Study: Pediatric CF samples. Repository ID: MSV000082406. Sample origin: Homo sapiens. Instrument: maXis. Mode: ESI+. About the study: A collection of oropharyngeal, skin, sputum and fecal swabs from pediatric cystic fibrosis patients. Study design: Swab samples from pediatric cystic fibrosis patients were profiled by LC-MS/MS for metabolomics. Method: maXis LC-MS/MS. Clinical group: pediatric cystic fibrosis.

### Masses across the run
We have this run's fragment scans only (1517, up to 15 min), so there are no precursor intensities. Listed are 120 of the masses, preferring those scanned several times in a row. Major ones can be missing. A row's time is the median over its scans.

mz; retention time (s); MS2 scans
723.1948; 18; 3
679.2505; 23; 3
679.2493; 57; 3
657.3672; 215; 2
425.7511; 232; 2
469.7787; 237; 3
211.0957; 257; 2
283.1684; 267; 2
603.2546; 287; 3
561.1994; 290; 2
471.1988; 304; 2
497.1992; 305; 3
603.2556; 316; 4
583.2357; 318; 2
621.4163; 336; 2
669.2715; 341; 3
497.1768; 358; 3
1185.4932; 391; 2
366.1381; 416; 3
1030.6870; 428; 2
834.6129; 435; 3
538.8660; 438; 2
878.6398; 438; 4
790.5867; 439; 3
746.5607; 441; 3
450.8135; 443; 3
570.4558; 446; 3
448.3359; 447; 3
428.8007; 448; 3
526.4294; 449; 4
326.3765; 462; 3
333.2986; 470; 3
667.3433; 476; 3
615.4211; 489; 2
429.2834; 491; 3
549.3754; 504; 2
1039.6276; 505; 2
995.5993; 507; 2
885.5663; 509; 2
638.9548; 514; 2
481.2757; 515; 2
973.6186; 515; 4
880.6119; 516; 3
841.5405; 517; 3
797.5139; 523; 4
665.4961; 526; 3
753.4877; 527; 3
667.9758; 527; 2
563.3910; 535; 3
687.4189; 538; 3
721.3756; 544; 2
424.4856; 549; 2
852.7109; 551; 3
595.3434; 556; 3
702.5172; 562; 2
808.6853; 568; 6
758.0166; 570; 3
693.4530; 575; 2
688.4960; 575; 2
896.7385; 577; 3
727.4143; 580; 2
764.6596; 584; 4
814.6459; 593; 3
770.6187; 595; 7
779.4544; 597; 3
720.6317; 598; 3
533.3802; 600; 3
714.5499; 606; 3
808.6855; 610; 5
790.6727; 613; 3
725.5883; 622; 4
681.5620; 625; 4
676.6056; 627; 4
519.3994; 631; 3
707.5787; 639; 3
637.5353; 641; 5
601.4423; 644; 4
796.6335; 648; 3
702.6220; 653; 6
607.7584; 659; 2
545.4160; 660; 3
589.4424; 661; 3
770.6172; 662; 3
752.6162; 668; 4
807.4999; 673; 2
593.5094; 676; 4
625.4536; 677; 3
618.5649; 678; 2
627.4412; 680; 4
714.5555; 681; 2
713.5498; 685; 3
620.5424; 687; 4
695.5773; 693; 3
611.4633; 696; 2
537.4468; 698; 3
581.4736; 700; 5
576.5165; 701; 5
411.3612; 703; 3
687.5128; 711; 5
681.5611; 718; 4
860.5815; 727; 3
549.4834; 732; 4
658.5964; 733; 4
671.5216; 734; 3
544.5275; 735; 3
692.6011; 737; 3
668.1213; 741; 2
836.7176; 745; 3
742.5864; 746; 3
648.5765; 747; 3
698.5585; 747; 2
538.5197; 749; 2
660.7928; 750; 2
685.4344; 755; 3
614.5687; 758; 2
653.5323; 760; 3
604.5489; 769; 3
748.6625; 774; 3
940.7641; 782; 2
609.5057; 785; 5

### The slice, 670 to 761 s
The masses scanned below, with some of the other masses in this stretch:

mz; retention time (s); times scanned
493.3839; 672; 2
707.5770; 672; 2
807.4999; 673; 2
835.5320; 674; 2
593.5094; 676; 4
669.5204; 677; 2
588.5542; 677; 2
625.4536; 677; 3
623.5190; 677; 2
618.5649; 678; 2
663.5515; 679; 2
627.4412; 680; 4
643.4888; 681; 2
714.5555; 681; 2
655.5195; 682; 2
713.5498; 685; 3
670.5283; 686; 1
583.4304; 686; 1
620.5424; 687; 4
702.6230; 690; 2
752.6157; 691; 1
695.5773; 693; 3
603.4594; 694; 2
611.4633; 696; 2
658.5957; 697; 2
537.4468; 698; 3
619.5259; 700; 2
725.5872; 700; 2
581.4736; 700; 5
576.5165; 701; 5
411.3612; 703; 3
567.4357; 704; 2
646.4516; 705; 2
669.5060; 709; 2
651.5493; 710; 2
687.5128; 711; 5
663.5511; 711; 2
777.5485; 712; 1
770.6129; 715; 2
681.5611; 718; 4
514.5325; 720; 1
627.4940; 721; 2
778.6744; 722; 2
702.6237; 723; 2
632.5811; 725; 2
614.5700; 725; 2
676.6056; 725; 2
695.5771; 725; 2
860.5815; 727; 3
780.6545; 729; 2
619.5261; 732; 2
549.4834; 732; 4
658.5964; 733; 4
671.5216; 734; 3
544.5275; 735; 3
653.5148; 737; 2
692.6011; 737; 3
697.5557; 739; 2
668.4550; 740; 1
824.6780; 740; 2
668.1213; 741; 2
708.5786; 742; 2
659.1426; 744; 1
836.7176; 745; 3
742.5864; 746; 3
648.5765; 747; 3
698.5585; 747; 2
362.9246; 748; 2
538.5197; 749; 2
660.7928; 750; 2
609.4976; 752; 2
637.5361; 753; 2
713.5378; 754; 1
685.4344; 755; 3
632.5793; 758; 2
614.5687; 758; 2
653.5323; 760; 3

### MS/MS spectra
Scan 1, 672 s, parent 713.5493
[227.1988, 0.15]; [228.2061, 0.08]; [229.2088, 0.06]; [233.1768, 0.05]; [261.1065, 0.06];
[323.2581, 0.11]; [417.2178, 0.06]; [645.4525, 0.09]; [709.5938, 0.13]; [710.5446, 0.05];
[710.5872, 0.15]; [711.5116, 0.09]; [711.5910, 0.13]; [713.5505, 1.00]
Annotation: No confident match or formula.

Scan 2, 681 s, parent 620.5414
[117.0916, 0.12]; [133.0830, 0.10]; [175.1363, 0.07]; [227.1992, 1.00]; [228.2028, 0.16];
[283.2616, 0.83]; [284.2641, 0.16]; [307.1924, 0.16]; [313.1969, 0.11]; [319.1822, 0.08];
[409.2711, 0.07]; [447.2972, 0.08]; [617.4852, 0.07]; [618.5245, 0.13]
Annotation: Ion formula probably C35H74NO7+. This scan alone may not settle the call.
Structure candidates for C35H70O7 [M+NH4]+, most likely first: 0.31 CCCCCCCCCCCCCOCCOCCOCCOCCOCCOC(=O)CCCCCCCCCCC | 0.69 other
Annotated peaks: m/z 117.0916 C6H13O2+ | m/z 227.1992 C14H27O2+ | m/z 283.2616 C18H35O2+

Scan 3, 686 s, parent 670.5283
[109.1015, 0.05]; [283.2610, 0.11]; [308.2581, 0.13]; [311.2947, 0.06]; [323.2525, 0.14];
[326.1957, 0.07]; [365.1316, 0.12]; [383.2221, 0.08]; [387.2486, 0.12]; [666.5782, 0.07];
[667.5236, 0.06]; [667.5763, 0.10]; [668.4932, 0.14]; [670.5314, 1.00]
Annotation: Small ions: 109.1015 C8H13+.

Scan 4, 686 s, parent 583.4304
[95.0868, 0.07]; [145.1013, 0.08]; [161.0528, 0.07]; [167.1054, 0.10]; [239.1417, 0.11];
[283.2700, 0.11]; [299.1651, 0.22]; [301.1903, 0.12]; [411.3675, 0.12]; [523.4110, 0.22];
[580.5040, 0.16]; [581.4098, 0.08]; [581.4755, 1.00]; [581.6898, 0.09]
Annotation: Ion formula probably C35H60NaO5+. Another ion of the same compound would help confirm this. Much of the strong signal is not assigned to this ion.

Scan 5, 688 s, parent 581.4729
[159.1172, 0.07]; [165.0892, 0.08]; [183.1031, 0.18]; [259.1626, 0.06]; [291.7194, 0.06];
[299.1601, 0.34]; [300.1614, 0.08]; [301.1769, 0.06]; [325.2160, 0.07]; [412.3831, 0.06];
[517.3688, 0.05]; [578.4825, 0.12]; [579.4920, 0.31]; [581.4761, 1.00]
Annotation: Ion formula probably C33H66NaO6+. Another ion of the same compound would help confirm this.

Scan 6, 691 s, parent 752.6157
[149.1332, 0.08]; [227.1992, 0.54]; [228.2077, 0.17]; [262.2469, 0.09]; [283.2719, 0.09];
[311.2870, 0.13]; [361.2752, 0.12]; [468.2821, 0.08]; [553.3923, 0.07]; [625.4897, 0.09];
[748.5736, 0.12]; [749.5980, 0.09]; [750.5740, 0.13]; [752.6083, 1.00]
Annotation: Unassigned.

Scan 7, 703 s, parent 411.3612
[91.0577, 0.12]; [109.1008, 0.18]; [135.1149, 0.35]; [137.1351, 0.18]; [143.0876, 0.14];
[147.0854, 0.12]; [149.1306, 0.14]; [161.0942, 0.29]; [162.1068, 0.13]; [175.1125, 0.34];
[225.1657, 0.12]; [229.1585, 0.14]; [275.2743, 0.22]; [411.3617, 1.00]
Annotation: Ion formula probably C29H47O+.

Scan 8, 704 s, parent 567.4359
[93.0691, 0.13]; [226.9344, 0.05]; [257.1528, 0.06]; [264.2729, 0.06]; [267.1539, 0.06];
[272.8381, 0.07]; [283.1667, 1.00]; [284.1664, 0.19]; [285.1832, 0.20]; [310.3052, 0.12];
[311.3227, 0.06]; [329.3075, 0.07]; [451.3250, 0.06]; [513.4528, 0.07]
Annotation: Ion formula probably C37H59O4+. This scan alone may not settle the call.

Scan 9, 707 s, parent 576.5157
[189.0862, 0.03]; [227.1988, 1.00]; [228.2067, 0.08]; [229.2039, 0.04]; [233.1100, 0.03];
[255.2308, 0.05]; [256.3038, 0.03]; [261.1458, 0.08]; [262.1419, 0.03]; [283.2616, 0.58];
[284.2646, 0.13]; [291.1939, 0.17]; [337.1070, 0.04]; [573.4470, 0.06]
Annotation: Ion C33H70NO6+, likely [M+NH4]+ of C33H66O6; structure open. Class: Fatty Acyls. This scan alone may not settle the call.
Structure candidates for C33H66O6 [M+NH4]+, most likely first: 0.39 2-[2-[2-(2-tridecoxyethoxy)ethoxy]ethoxy]ethyl dodecanoate, CCCCCCCCCCCCCOCCOCCOCCOCCOC(=O)CCCCCCCCCCC | 0.61 other
Annotated peaks: m/z 227.1988 C14H27O2+ | m/z 255.2308 C16H31O2+ | m/z 283.2616 C18H35O2+

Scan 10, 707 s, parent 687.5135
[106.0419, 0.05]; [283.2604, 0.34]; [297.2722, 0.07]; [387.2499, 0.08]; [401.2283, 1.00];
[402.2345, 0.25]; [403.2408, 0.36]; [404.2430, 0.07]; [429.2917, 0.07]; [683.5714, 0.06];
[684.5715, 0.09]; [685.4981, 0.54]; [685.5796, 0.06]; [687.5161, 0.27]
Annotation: Ion formula probably C40H72NaO7+. Another ion of the same compound would help confirm this.

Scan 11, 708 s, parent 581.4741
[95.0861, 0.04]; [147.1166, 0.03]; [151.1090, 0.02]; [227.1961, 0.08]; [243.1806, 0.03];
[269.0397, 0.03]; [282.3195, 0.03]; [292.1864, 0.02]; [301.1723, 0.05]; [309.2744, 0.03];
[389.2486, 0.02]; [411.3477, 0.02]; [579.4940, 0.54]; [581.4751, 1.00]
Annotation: Appears at about the same time as scan 9, and the two masses fit one molecule, C33H66O6, as [M+NH4]+ there and [M+Na]+ here. The ion is then C33H66NaO6+.

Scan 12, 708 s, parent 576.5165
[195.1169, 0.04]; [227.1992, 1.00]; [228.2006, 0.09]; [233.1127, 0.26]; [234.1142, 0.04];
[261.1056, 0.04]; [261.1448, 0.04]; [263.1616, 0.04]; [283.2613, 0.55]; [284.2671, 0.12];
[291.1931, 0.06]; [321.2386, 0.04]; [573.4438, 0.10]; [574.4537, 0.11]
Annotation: Ion C33H70NO6+, likely [M+NH4]+ of C33H66O6; structure open. Class: Fatty Acyls.
Structure candidates for C33H66O6 [M+NH4]+, most likely first: 0.48 2-[2-[2-(2-tridecoxyethoxy)ethoxy]ethoxy]ethyl dodecanoate, CCCCCCCCCCCCCOCCOCCOCCOCCOC(=O)CCCCCCCCCCC | 0.52 other
Annotated peaks: m/z 227.1992 C14H27O2+ | m/z 283.2613 C18H35O2+

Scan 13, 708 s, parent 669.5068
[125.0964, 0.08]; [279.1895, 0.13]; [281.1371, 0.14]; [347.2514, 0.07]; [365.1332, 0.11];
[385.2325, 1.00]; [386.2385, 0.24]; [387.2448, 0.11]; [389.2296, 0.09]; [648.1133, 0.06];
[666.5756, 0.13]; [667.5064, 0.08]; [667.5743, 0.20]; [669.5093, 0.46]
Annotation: Ion formula probably C42H69O6+. This scan alone may not settle the call. Much of the strong signal is not assigned to this ion.

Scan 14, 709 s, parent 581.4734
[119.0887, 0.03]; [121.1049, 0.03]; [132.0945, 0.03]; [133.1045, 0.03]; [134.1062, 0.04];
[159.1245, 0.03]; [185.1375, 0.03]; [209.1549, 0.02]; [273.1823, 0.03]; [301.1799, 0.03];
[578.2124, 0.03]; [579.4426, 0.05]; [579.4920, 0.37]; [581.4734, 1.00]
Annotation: Elutes with scan 9, and together they fit one molecule, C33H66O6, as [M+NH4]+ there and [M+Na]+ here. So this ion is probably C33H66NaO6+.

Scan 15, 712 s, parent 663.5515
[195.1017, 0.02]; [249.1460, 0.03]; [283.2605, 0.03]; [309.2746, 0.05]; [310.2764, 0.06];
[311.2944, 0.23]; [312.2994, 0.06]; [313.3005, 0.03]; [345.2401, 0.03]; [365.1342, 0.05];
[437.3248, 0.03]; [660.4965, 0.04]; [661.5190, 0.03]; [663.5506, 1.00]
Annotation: Ion formula probably C41H75O6+. This scan alone may not settle the call.

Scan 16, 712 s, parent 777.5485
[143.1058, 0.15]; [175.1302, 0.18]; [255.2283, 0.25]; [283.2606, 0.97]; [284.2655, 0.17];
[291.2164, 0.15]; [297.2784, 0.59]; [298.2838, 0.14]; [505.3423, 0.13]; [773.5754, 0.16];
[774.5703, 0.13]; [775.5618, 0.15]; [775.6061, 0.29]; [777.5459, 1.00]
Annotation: Not annotated.

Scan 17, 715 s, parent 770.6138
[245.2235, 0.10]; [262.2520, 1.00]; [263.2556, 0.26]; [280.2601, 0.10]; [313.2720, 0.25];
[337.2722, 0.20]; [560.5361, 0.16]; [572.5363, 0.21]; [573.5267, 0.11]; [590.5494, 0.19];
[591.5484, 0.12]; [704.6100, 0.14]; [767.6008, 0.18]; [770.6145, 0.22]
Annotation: Ion C44H84NO9+, likely [M+H]+ of C44H83NO9; structure open. Class: Sphingolipids.
Annotated peaks: m/z 262.2520 C18H32N+ | m/z 313.2720 C19H37O3+ | m/z 337.2722 C21H37O3+ | m/z 560.5361 C37H70NO2+ | m/z 573.5267 C41H67N+• | m/z 590.5494 C38H72NO3+ (loss of C6H12O6) | m/z 591.5484 C42H71O+ | m/z 770.6145 C44H84NO9+ precursor

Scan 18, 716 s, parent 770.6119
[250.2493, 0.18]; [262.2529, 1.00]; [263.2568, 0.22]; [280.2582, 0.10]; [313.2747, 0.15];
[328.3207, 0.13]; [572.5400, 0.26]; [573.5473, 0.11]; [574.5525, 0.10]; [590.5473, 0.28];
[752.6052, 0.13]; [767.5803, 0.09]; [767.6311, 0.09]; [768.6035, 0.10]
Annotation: [M+H]+ of HexCer 38:2;O3, C44H83NO9.
Annotated peaks: m/z 262.2529 C18H32N+ | m/z 313.2747 C22H35N+• | m/z 328.3207 C20H42NO2+ | m/z 572.5400 C38H70NO2+ (loss of C6H14O7) | m/z 573.5473 C38H71NO2+• | m/z 574.5525 C38H72NO2+ (loss of C6H12O7) | m/z 590.5473 C38H72NO3+ (loss of C6H12O6) | m/z 752.6052 C44H82NO8+ (loss of H2O)

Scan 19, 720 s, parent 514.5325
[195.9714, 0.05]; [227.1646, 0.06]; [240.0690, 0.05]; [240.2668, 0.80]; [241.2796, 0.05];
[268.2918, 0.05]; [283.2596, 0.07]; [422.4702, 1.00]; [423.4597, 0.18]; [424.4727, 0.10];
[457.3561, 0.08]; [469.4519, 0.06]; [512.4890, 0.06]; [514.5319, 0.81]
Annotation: Ion formula C36H68N+; adduct and structure open.
Structure candidates for C36H68N [M]+, most likely first: 0.38 benzyl-methyl-di(tetradecyl)azanium, CCCCCCCCCCCCCC[N+](C)(CCCCCCCCCCCCCC)Cc1ccccc1 | 0.62 other
Annotated peaks: m/z 240.2668 C16H34N+ | m/z 422.4702 C29H60N+ (loss of C7H8) | m/z 514.5319 C36H68N+ precursor

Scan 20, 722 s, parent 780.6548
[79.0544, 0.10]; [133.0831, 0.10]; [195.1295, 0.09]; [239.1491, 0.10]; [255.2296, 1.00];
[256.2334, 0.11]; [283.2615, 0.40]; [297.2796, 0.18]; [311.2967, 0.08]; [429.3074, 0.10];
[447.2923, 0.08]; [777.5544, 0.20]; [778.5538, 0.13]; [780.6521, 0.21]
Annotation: Small ions: 79.0544 C6H7+.

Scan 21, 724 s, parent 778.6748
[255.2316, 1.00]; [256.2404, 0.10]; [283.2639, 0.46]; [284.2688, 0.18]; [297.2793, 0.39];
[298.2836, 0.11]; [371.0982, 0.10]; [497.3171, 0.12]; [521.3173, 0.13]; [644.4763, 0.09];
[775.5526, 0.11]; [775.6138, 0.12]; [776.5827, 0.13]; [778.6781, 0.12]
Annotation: No confident match or formula.

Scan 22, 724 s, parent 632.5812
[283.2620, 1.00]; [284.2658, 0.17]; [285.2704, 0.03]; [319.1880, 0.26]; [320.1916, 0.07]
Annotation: [M+NH4]+ of C37H74O6; a weak lead is CCCCCCCCCCCCCCCC(=O)OCCOCCOCCOCCOCCCCCCCCCCCCC or something close to it. Class: Fatty Acyls.
Structure candidates for C37H74O6 [M+NH4]+, most likely first: 0.39 CCCCCCCCCCCCCCCC(=O)OCCOCCOCCOCCOCCCCCCCCCCCCC | 0.61 other
Annotated peaks: m/z 283.2620 C18H35O2+

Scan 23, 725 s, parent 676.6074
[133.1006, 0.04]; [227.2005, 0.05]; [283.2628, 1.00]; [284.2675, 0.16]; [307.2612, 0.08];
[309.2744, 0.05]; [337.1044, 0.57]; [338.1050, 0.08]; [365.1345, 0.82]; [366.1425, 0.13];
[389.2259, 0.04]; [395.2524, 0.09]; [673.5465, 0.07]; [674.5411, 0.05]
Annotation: Likely CCCCCCCCCCCCCCCC(=O)OCCOCCOCCOCCOCCOCCCCCCCCCCCCC or a close isomer (C39H78O7, [M+NH4]+).

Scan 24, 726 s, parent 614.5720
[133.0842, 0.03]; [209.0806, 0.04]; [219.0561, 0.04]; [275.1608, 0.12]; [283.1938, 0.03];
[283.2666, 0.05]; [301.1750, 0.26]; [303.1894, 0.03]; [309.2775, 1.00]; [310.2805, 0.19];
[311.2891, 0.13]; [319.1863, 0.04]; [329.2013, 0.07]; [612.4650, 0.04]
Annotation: Ion C37H76NO5+, likely [M+NH4]+ of C37H72O5; structure open.
Annotated peaks: m/z 309.2775 C20H37O2+

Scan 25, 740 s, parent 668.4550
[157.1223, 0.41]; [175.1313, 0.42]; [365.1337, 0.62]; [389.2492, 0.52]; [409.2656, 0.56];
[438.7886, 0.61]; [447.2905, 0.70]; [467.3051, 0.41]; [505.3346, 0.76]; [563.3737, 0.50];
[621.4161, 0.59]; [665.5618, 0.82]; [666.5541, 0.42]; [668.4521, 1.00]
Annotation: Small ions: 157.1223 C9H17O2+.

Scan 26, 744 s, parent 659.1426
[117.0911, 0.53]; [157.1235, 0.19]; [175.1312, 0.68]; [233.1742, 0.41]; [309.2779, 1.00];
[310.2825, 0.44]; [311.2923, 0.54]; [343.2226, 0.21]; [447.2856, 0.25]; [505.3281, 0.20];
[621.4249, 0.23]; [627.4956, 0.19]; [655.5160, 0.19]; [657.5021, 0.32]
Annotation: Small ions: 117.0911 C6H13O2+.

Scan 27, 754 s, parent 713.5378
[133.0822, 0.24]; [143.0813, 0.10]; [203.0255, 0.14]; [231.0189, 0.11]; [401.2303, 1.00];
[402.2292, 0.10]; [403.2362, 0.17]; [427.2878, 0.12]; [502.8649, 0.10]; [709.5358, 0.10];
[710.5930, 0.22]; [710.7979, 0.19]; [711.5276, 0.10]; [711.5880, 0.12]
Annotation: Small ions: 143.0813 C6H11N2O2+.

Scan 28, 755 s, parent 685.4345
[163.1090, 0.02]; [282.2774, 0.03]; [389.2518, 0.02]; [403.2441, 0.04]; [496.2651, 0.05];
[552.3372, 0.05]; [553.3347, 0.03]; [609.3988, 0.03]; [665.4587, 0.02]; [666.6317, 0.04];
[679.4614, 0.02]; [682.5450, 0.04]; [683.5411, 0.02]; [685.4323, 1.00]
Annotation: Ion formula probably C42H63NaO4P+. Another ion of the same compound would help confirm this.

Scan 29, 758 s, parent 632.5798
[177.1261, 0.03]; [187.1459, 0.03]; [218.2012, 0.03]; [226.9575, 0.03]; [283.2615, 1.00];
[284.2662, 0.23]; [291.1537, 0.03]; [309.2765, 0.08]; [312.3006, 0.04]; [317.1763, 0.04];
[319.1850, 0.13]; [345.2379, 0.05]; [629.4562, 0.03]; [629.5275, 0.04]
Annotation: [M+NH4]+ of C37H74O6; a weak lead is CCCCCCCCCCCCCCCC(=O)OCCOCCOCCOCCOCCCCCCCCCCCCC or something close to it. Class: Fatty Acyls. This scan alone may not settle the call.
Structure candidates for C37H74O6 [M+NH4]+, most likely first: 0.32 CCCCCCCCCCCCCCCC(=O)OCCOCCOCCOCCOCCCCCCCCCCCCC | 0.68 other
Annotated peaks: m/z 283.2615 C18H35O2+ | m/z 309.2765 C20H37O2+

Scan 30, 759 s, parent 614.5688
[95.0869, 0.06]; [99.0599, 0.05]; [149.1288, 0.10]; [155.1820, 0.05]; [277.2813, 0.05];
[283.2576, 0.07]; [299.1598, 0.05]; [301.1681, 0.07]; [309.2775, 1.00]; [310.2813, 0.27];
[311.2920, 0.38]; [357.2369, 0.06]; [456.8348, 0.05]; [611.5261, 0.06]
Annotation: Ion C37H76NO5+, likely [M+NH4]+ of C37H72O5; structure open.
Annotated peaks: m/z 309.2775 C20H37O2+ | m/z 311.2920 C20H39O2+

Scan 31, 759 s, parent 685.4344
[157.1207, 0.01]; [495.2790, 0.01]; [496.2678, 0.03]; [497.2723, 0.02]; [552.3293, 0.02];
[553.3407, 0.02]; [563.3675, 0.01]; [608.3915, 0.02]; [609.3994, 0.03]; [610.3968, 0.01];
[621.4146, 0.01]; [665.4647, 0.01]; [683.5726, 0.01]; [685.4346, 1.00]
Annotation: [M+Na]+ of C42H63O4P; a weak lead is Tris(2,4-di-tert-butylphenyl)phosphate, CC(C)(C)c1ccc(OP(=O)(Oc2ccc(C(C)(C)C)cc2C(C)(C)C)Oc2ccc(C(C)(C)C)cc2C(C)(C)C)c(C(C)(C)C)c1 or something close to it. Another ion of the same compound would help confirm this.
Annotated peaks: m/z 496.2678 C28H42NaO4P+• | m/z 552.3293 C32H50NaO4P+• | m/z 608.3915 C36H58NaO4P+• | m/z 609.3994 C36H59NaO4P+ (loss of C6H4) | m/z 685.4346 C42H63NaO4P+ precursor

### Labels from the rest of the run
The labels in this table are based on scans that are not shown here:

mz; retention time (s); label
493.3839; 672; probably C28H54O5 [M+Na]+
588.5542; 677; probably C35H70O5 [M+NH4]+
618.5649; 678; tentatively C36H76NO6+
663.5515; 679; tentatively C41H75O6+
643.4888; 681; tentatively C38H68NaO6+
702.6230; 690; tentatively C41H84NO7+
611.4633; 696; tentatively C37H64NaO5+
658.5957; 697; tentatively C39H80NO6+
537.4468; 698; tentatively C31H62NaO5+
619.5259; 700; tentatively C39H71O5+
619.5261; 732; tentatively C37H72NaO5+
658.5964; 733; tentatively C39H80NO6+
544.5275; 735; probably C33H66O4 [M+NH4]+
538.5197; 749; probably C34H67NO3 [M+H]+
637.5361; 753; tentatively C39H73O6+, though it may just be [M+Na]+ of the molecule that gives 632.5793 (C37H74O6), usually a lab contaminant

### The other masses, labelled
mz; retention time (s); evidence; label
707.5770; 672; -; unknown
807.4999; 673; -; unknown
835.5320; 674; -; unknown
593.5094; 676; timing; probably [M+Na]+ of the molecule that gives 588.5542 (C35H70O5)
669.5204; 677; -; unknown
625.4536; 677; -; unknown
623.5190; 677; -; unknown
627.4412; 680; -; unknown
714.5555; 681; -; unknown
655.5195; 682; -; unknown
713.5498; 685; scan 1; unknown
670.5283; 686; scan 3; unknown
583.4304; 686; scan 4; tentatively C35H60NaO5+ (the spectrum may be mixed)
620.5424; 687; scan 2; tentatively C35H74NO7+
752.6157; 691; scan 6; unknown
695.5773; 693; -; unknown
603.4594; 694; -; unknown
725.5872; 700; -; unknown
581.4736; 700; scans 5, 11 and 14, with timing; probably [M+Na]+ of the molecule that gives 576.5165 (C33H66O6)
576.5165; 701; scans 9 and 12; probably C33H66O6 [M+NH4]+
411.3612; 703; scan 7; tentatively C29H47O+
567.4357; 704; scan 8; tentatively C37H59O4+
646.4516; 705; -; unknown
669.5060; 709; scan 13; tentatively C42H69O6+ (the spectrum may be mixed)
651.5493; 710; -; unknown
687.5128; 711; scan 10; tentatively C40H72NaO7+
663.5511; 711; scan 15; tentatively C41H75O6+
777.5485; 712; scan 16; unknown
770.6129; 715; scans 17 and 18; HexCer 38:2;O3, C44H83NO9 [M+H]+
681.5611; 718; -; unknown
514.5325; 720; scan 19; C36H68N+
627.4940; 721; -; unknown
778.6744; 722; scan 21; unknown
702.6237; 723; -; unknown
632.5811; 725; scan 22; tentatively CCCCCCCCCCCCCCCC(=O)OCCOCCOCCOCCOCCCCCCCCCCCCC or an isomer, C37H74O6 [M+NH4]+, usually a lab contaminant
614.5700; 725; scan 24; probably C37H72O5 [M+NH4]+
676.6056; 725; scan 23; likely CCCCCCCCCCCCCCCC(=O)OCCOCCOCCOCCOCCOCCCCCCCCCCCCC or an isomer, C39H78O7 [M+NH4]+, usually a lab contaminant
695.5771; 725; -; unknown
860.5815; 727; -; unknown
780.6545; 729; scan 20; unknown
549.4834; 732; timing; probably [M+Na]+ of the molecule that gives 544.5275 (C33H66O4)
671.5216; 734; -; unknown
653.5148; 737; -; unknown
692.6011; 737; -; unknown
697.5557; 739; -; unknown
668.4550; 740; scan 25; unknown
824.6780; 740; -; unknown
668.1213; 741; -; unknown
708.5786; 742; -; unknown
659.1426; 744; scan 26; unknown
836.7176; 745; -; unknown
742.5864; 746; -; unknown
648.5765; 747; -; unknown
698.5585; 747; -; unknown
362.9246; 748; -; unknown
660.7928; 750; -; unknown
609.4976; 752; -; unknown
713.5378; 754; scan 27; unknown
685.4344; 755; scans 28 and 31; tentatively Tris(2,4-di-tert-butylphenyl)phosphate or an isomer, C42H63O4P [M+Na]+, usually a lab contaminant
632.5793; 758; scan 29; tentatively CCCCCCCCCCCCCCCC(=O)OCCOCCOCCOCCOCCCCCCCCCCCCC or an isomer, C37H74O6 [M+NH4]+, usually a lab contaminant
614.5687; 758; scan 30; probably C37H72O5 [M+NH4]+
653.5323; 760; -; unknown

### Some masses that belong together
- At 677 s, 2 masses probably come from one molecule, C35H70O5: 588.5542 [M+NH4]+ and 593.5094 [M+Na]+.
- At 701 s, 2 masses probably come from one molecule, C33H66O6: 576.5165 [M+NH4]+ and 581.4736 [M+Na]+.
- At 735 s, 2 masses probably come from one molecule, C33H66O4: 544.5275 [M+NH4]+ and 549.4834 [M+Na]+.